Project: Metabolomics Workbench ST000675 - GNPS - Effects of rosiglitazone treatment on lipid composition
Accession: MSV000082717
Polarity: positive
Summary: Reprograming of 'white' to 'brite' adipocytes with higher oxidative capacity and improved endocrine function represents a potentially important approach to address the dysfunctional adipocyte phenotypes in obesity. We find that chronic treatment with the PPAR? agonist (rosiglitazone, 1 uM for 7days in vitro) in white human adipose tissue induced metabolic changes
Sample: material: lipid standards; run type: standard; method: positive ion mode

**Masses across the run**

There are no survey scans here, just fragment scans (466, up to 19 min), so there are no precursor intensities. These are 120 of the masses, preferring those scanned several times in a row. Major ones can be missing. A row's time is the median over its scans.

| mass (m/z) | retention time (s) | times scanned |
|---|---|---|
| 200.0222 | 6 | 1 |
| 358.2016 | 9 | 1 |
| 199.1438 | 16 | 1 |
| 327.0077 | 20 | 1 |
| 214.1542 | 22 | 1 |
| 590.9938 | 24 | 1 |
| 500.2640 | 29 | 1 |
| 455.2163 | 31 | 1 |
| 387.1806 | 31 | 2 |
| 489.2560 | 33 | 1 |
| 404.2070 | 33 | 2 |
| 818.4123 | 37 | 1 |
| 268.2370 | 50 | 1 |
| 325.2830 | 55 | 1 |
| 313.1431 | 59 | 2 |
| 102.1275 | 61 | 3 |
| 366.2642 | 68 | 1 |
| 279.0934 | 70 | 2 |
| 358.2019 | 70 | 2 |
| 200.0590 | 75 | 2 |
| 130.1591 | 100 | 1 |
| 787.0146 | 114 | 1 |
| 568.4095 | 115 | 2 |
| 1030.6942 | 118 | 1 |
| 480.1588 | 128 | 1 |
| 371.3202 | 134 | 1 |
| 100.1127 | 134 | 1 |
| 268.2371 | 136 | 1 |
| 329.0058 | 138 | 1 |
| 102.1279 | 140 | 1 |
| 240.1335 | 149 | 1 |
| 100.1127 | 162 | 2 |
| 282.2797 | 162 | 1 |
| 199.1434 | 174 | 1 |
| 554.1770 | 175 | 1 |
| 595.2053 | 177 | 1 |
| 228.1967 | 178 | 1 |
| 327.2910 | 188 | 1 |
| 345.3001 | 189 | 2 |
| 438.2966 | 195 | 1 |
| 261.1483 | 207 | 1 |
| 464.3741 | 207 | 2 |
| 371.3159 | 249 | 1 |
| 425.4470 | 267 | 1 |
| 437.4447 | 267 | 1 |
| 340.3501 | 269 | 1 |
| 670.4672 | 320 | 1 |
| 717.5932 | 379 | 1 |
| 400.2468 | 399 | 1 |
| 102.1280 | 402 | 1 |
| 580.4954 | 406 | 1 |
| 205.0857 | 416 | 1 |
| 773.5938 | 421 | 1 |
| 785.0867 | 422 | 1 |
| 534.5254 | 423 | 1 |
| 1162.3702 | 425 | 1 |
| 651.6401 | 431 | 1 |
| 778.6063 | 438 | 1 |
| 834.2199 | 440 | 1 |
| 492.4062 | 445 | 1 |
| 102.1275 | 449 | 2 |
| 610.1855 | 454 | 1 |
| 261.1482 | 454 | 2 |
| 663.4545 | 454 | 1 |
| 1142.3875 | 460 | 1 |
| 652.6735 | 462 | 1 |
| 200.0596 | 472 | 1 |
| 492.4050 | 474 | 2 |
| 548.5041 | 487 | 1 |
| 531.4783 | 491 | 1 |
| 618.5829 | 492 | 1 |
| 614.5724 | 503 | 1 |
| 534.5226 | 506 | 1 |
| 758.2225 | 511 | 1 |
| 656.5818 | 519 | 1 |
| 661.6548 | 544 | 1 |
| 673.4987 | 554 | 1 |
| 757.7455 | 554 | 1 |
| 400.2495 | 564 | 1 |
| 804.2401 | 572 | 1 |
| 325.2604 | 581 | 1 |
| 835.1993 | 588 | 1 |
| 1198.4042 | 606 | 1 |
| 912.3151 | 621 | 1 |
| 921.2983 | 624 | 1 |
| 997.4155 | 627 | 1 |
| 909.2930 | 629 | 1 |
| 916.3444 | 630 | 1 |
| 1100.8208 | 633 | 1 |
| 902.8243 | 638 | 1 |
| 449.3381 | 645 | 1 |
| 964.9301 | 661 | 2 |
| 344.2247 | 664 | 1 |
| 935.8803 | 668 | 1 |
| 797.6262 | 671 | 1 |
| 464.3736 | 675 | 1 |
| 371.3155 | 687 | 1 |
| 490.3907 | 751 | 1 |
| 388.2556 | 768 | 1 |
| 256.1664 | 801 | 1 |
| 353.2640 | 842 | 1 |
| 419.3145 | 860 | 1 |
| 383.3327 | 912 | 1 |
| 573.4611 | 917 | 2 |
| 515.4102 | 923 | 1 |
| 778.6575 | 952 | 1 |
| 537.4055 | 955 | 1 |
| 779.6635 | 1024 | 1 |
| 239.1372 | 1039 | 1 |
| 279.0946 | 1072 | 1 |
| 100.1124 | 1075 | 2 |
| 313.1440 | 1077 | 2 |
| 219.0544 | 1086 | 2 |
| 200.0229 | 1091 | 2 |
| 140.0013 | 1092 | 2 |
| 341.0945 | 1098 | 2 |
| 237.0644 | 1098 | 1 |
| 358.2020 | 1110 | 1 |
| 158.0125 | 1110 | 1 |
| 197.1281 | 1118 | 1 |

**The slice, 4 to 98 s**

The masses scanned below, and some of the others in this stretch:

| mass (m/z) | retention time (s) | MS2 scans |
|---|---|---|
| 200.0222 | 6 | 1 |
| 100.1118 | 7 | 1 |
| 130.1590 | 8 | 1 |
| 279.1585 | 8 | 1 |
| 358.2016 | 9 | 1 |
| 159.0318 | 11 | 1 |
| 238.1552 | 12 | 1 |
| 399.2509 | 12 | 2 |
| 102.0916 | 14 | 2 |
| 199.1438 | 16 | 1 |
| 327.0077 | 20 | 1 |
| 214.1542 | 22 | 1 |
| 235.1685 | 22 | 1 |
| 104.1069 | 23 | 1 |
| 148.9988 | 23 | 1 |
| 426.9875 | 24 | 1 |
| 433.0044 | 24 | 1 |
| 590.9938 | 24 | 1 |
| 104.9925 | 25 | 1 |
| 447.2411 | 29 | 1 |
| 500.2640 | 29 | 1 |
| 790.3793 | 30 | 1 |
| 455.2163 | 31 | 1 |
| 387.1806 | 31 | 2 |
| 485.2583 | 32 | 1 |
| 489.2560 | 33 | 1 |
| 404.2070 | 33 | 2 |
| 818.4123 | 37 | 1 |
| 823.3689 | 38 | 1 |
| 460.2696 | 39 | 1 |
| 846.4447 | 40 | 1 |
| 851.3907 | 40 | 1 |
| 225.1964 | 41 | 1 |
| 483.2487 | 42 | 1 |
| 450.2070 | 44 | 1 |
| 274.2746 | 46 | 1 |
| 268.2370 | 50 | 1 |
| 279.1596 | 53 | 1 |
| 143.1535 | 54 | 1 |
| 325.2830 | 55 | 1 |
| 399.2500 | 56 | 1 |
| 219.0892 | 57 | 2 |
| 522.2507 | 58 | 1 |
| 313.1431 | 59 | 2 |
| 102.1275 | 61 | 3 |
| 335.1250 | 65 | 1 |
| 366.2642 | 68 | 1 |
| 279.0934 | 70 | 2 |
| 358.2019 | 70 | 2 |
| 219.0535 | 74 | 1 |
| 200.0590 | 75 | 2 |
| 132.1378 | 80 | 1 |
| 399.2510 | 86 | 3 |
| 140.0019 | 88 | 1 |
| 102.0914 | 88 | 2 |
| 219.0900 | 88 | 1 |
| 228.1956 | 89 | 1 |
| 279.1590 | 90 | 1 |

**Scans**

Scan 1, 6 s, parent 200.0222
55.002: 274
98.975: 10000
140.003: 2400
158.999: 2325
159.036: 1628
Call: Reads as calcium adduct ion (CaC6H10NO4+). Estimated probability 0.80.

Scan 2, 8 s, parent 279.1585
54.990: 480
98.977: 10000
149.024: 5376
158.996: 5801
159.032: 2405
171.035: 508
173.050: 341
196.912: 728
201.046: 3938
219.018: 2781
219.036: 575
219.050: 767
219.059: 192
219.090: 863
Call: Reads as calcium adduct ion (CaC10H27N2O4+). Estimated probability 0.73.

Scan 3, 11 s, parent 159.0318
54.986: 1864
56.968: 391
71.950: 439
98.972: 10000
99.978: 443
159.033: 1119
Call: Reads as inorganic or metal-containing ion. Estimated probability 0.80.

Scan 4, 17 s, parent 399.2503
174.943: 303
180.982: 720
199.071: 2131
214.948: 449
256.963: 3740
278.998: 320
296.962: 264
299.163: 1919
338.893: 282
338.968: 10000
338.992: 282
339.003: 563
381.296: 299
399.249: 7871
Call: Tentative composition C18H40O7P+. Some main peaks are unassigned, so the spectrum may be mixed.

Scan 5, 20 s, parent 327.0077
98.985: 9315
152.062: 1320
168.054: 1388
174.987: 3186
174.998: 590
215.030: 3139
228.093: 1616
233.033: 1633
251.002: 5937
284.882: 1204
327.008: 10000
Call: Tentative composition C9H19Cl3O4P+.

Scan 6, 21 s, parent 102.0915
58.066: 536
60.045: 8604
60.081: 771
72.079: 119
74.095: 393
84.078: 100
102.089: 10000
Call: Mass differences fit C3H6 to 60.045. Candidate ion formulas, none certain: C5H12NO+, score 0.90. If C5H12NO+: fragment formulas: 74.095 C4H12N+, 60.081 C3H10N+, 60.045 C2H6NO+, 58.066 C3H8N+. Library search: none.

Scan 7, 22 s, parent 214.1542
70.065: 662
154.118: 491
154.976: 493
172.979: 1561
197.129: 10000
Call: Mass differences fit NH3 to 197.129. Candidate ion formulas, none certain: C10H20N3O2+, score 0.84. Top candidate: [M+H]+ of C10H19N3O2. If C10H20N3O2+: peaks explained: 197.129 C10H17N2O2+, 70.065 C4H8N+. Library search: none.

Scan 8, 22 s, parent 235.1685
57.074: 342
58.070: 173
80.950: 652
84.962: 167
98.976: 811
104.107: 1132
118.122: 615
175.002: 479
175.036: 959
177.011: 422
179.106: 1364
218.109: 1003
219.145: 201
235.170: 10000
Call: Tentative composition C15H23O2+. This scan alone may not settle the call.

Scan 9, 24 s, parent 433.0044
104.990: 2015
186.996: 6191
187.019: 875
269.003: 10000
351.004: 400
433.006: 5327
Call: Reads as salt cluster ion (C10H15O10Na6+). Estimated probability 0.83.

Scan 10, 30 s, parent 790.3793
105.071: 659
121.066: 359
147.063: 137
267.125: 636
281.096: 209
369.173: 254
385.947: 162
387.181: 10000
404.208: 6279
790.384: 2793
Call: Tentatively Cc1ccc(C2OC3COC(c4ccc(C)cc4)OC3C(C(O)CO)O2)cc1 (C22H26O6, [2M+NH4]+). Another ion of the same compound would help confirm this. Estimated probability 0.51.
Peaks: 105.071 C8H9+; 387.181 C22H27O6+; 404.208 C22H30NO6+; 790.384 precursor

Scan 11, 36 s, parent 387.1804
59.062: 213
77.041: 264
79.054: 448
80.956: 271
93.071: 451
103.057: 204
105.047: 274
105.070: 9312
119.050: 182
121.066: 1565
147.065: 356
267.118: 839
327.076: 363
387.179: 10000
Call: Comes out with scan 10, and the two masses fit one molecule, C22H26O6, as [2M+NH4]+ there and [M+H]+ here. The ion is then C22H27O6+.
Peaks: 79.054 C6H7+; 93.071 C7H9+; 105.070 C8H9+; 121.066 C8H9O+; 267.118 C21H15+; 387.179 precursor
Ranked candidates for C22H26O6 [M+H]+: Cc1ccc(C2OC3COC(c4ccc(C)cc4)OC3C(C(O)CO)O2)cc1, p=51%; Cc1ccc(C2OCC(C3OC(c4ccc(C)cc4)OC3C(O)CO)O2)cc1, p=5%; Cc1ccc(C2OCC(C(O)C(O)C3COC(c4ccc(C)cc4)O3)O2)cc1, p=4%; something else, p=40%

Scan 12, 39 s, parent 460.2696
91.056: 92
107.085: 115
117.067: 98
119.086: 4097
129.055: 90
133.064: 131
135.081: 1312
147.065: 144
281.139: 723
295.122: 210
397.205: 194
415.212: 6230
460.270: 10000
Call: Tentative composition C26H38NO6+. Estimated probability 0.59.
Peaks: 119.086 C9H11+; 135.081 C9H11O+; 281.139 C15H21O5+ (loss of C11H17NO); 415.212 C24H31O6+ (loss of C2H7N); 460.270 precursor

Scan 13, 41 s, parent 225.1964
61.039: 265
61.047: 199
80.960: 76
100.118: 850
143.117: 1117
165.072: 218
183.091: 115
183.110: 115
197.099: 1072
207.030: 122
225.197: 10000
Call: Tentatively Dicyclohexylurea, O=C(NC1CCCCC1)NC1CCCCC1 (C13H24N2O, [M+H]+).

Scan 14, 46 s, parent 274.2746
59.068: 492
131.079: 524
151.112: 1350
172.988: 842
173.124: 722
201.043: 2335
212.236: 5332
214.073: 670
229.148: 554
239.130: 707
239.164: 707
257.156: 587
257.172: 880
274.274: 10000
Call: Tentative composition C16H36NO2+.

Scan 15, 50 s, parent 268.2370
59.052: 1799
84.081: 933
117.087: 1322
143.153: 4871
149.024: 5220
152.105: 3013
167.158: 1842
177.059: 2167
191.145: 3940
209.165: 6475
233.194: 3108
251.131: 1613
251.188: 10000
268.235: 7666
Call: Mass differences fit C3H9N to 209.165. Small ions: 143.153 C8H19N2+, 84.081 C5H10N+. Formula: undetermined. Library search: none.

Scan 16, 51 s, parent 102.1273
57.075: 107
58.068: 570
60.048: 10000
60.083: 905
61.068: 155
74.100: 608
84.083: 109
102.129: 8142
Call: Tentative composition C6H16N+.

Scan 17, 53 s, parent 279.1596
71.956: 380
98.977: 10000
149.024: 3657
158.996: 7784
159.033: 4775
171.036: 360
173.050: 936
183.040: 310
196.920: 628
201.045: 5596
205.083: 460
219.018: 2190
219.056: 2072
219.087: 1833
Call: Reads as calcium adduct ion (CaC13H28O2Na+). Estimated probability 0.75.

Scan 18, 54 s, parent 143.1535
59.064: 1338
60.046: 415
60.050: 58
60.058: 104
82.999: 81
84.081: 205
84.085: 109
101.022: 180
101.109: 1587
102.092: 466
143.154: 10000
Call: Tentative composition C8H19N2+. Another ion of the same compound would help confirm this.

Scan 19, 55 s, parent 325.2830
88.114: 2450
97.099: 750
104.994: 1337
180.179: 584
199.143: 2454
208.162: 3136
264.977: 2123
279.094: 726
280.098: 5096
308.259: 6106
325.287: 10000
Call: Mass differences fit NH3 to 308.259. Small ions: 88.114 C5H14N+. Formula: undetermined. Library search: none.

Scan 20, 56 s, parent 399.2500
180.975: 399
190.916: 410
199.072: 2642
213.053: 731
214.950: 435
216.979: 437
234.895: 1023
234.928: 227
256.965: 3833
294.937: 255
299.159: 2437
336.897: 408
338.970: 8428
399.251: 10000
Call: Tentative composition C18H40O7P+. Some main peaks are unassigned, so the spectrum may be mixed.

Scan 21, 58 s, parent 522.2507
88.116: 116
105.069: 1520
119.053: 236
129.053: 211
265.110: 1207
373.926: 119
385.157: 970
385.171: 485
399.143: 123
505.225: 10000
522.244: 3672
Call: Mass differences fit NH3 to 505.225. Candidate ion formulas, none certain: C27H40NO7S+, score 0.31; C25H41NNaO7S+, score 0.11. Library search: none.

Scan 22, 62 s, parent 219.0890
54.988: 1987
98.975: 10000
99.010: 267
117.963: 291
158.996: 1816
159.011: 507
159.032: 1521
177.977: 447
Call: Reads as metal adduct ion. Estimated probability 0.71.

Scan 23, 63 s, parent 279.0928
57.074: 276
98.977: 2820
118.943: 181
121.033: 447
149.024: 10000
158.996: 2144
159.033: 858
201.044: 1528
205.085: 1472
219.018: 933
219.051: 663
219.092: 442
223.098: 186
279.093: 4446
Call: Ion formula C18H16OP+; adduct and structure open. Some main peaks are unassigned, so the spectrum may be mixed.

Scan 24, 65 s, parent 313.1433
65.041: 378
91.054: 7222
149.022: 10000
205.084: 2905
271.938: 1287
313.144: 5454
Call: Likely Benzyl butyl phthalate, CCCCOC(=O)c1ccccc1C(=O)OCc1ccccc1 or a close isomer (C19H20O4, [M+H]+). Estimated probability 0.81. Likely class: Benzene and substituted derivatives.
Peaks: 91.054 C7H7+; 149.022 C8H5O3+ (loss of C11H16O); 205.084 C12H13O3+ (loss of C7H8O); 313.144 precursor
Ranked candidates for C19H20O4 [M+H]+: Benzyl butyl phthalate, CCCCOC(=O)c1ccccc1C(=O)OCc1ccccc1, p=45%; something else, p=55%

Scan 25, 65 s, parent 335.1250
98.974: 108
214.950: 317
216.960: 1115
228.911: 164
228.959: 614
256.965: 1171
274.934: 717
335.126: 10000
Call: Ion formula C19H20NaO4+; adduct and structure open. Another ion of the same compound would help confirm this.

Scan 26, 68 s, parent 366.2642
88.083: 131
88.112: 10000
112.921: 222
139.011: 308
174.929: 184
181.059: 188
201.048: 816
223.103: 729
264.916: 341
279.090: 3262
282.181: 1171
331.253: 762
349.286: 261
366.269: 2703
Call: Tentative composition C21H36NO4+. This scan alone may not settle the call. Estimated probability 0.83.
Peaks: 88.112 C5H14N+

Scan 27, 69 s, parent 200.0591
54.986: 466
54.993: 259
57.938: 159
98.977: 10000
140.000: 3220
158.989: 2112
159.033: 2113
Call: Reads as calcium adduct ion (CaC7H14NO3+). Estimated probability 0.58.

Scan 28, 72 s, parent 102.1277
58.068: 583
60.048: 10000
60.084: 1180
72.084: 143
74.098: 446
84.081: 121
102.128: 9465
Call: Tentative composition C6H16N+.

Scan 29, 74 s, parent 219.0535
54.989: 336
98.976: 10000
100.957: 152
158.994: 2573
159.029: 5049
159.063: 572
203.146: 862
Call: Reads as metal adduct ion. Estimated probability 0.60.

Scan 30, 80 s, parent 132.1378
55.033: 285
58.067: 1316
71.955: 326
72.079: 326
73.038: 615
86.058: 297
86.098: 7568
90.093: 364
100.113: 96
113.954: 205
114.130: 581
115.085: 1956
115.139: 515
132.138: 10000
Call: Candidate ion formulas, none certain: C7H18NO+, score 0.67. If C7H18NO+: peaks explained: 90.093 C4H12NO+, 86.098 C5H12N+. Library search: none.

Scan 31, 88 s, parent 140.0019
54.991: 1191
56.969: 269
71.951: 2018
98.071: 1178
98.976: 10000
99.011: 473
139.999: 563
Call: Reads as inorganic or metal-containing ion. Estimated probability 0.80.

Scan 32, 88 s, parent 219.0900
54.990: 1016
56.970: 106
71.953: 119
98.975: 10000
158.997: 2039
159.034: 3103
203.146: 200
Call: Reads as metal adduct ion. Estimated probability 0.71.

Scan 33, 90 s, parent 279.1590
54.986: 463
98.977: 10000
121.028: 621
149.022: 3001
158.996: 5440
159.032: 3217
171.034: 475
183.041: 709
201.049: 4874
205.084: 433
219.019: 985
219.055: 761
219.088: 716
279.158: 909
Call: Reads as calcium adduct ion (CaC10H27N2O4+). Estimated probability 0.73.

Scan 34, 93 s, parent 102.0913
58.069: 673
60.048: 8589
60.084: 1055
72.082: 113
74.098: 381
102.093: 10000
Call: Tentative composition C5H12NO+.

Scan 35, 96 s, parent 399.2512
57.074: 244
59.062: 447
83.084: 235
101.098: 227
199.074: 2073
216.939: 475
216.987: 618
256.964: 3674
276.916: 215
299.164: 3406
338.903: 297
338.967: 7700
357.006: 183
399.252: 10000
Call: Tentative composition C18H40O7P+.

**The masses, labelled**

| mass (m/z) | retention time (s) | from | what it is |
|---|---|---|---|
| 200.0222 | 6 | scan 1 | probably a calcium adduct ion |
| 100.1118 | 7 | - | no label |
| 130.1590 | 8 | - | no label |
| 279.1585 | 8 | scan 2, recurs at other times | probably a calcium adduct ion (perhaps background, or a peak's tail) |
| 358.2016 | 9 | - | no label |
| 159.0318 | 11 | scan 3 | probably an inorganic or metal-containing ion |
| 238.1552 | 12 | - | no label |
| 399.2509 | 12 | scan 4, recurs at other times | tentatively C18H40O7P+ (the spectrum may be mixed) (perhaps background, or a peak's tail) |
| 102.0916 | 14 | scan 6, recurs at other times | no label (perhaps background, or a peak's tail) |
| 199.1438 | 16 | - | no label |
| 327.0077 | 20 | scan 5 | tentatively C9H19Cl3O4P+ |
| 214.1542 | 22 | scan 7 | no label |
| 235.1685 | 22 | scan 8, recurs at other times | tentatively C15H23O2+ (perhaps background, or a peak's tail) |
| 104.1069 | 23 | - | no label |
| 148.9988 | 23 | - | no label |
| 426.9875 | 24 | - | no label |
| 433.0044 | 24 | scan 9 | probably a salt cluster ion |
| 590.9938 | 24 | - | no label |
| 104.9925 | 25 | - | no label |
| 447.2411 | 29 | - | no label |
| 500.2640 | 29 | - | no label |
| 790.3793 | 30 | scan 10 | tentatively Cc1ccc(C2OC3COC(c4ccc(C)cc4)OC3C(C(O)CO)O2)cc1, C22H26O6 [2M+NH4]+ |
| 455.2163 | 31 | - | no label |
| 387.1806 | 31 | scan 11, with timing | probably [M+H]+ of the molecule that gives 790.3793 (C22H26O6) |
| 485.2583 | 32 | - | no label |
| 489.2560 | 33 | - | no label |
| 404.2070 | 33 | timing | probably [M+NH4]+ of the molecule that gives 790.3793 (C22H26O6) |
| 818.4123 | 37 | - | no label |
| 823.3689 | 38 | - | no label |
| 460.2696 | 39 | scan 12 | tentatively C26H38NO6+ |
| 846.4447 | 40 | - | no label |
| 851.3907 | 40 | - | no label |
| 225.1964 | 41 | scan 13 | tentatively Dicyclohexylurea, C13H24N2O [M+H]+, usually a lab contaminant |
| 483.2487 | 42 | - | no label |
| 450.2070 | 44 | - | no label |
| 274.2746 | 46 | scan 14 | tentatively C16H36NO2+ |
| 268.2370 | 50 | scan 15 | no label |
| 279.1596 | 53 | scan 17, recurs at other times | probably a calcium adduct ion (perhaps background, or a peak's tail) |
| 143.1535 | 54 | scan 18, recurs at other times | tentatively C8H19N2+ (perhaps background, or a peak's tail) |
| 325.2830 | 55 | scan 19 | no label |
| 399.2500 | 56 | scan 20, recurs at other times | tentatively C18H40O7P+ (the spectrum may be mixed) (perhaps background, or a peak's tail) |
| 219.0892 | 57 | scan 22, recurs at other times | probably a metal adduct ion (perhaps background, or a peak's tail) |
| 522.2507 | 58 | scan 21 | no label |
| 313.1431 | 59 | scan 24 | likely Benzyl butyl phthalate or an isomer, C19H20O4 [M+H]+, usually a lab contaminant |
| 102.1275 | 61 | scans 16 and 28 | tentatively C6H16N+ |
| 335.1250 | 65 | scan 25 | probably C19H20NaO4+ |
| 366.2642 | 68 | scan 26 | tentatively C21H36NO4+ |
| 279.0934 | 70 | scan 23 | probably C18H16OP+ (the spectrum may be mixed) |
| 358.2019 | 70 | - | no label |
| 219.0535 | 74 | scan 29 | probably a metal adduct ion |
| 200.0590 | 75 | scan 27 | probably a calcium adduct ion |
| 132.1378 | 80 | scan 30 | no label |
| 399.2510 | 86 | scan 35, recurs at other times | tentatively C18H40O7P+ (perhaps background, or a peak's tail) |
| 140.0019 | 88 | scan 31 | probably an inorganic or metal-containing ion |
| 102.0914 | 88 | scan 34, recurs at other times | tentatively C5H12NO+ (perhaps background, or a peak's tail) |
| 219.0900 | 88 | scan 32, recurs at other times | probably a metal adduct ion (perhaps background, or a peak's tail) |
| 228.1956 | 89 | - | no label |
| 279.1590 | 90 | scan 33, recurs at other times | probably a calcium adduct ion (perhaps background, or a peak's tail) |

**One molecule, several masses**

- At 30 s, 3 masses probably come from one molecule, tentatively Cc1ccc(C2OC3COC(c4ccc(C)cc4)OC3C(C(O)CO)O2)cc1 (C22H26O6): 790.3793 [2M+NH4]+, 387.1806 [M+H]+ and 404.2070 [M+NH4]+.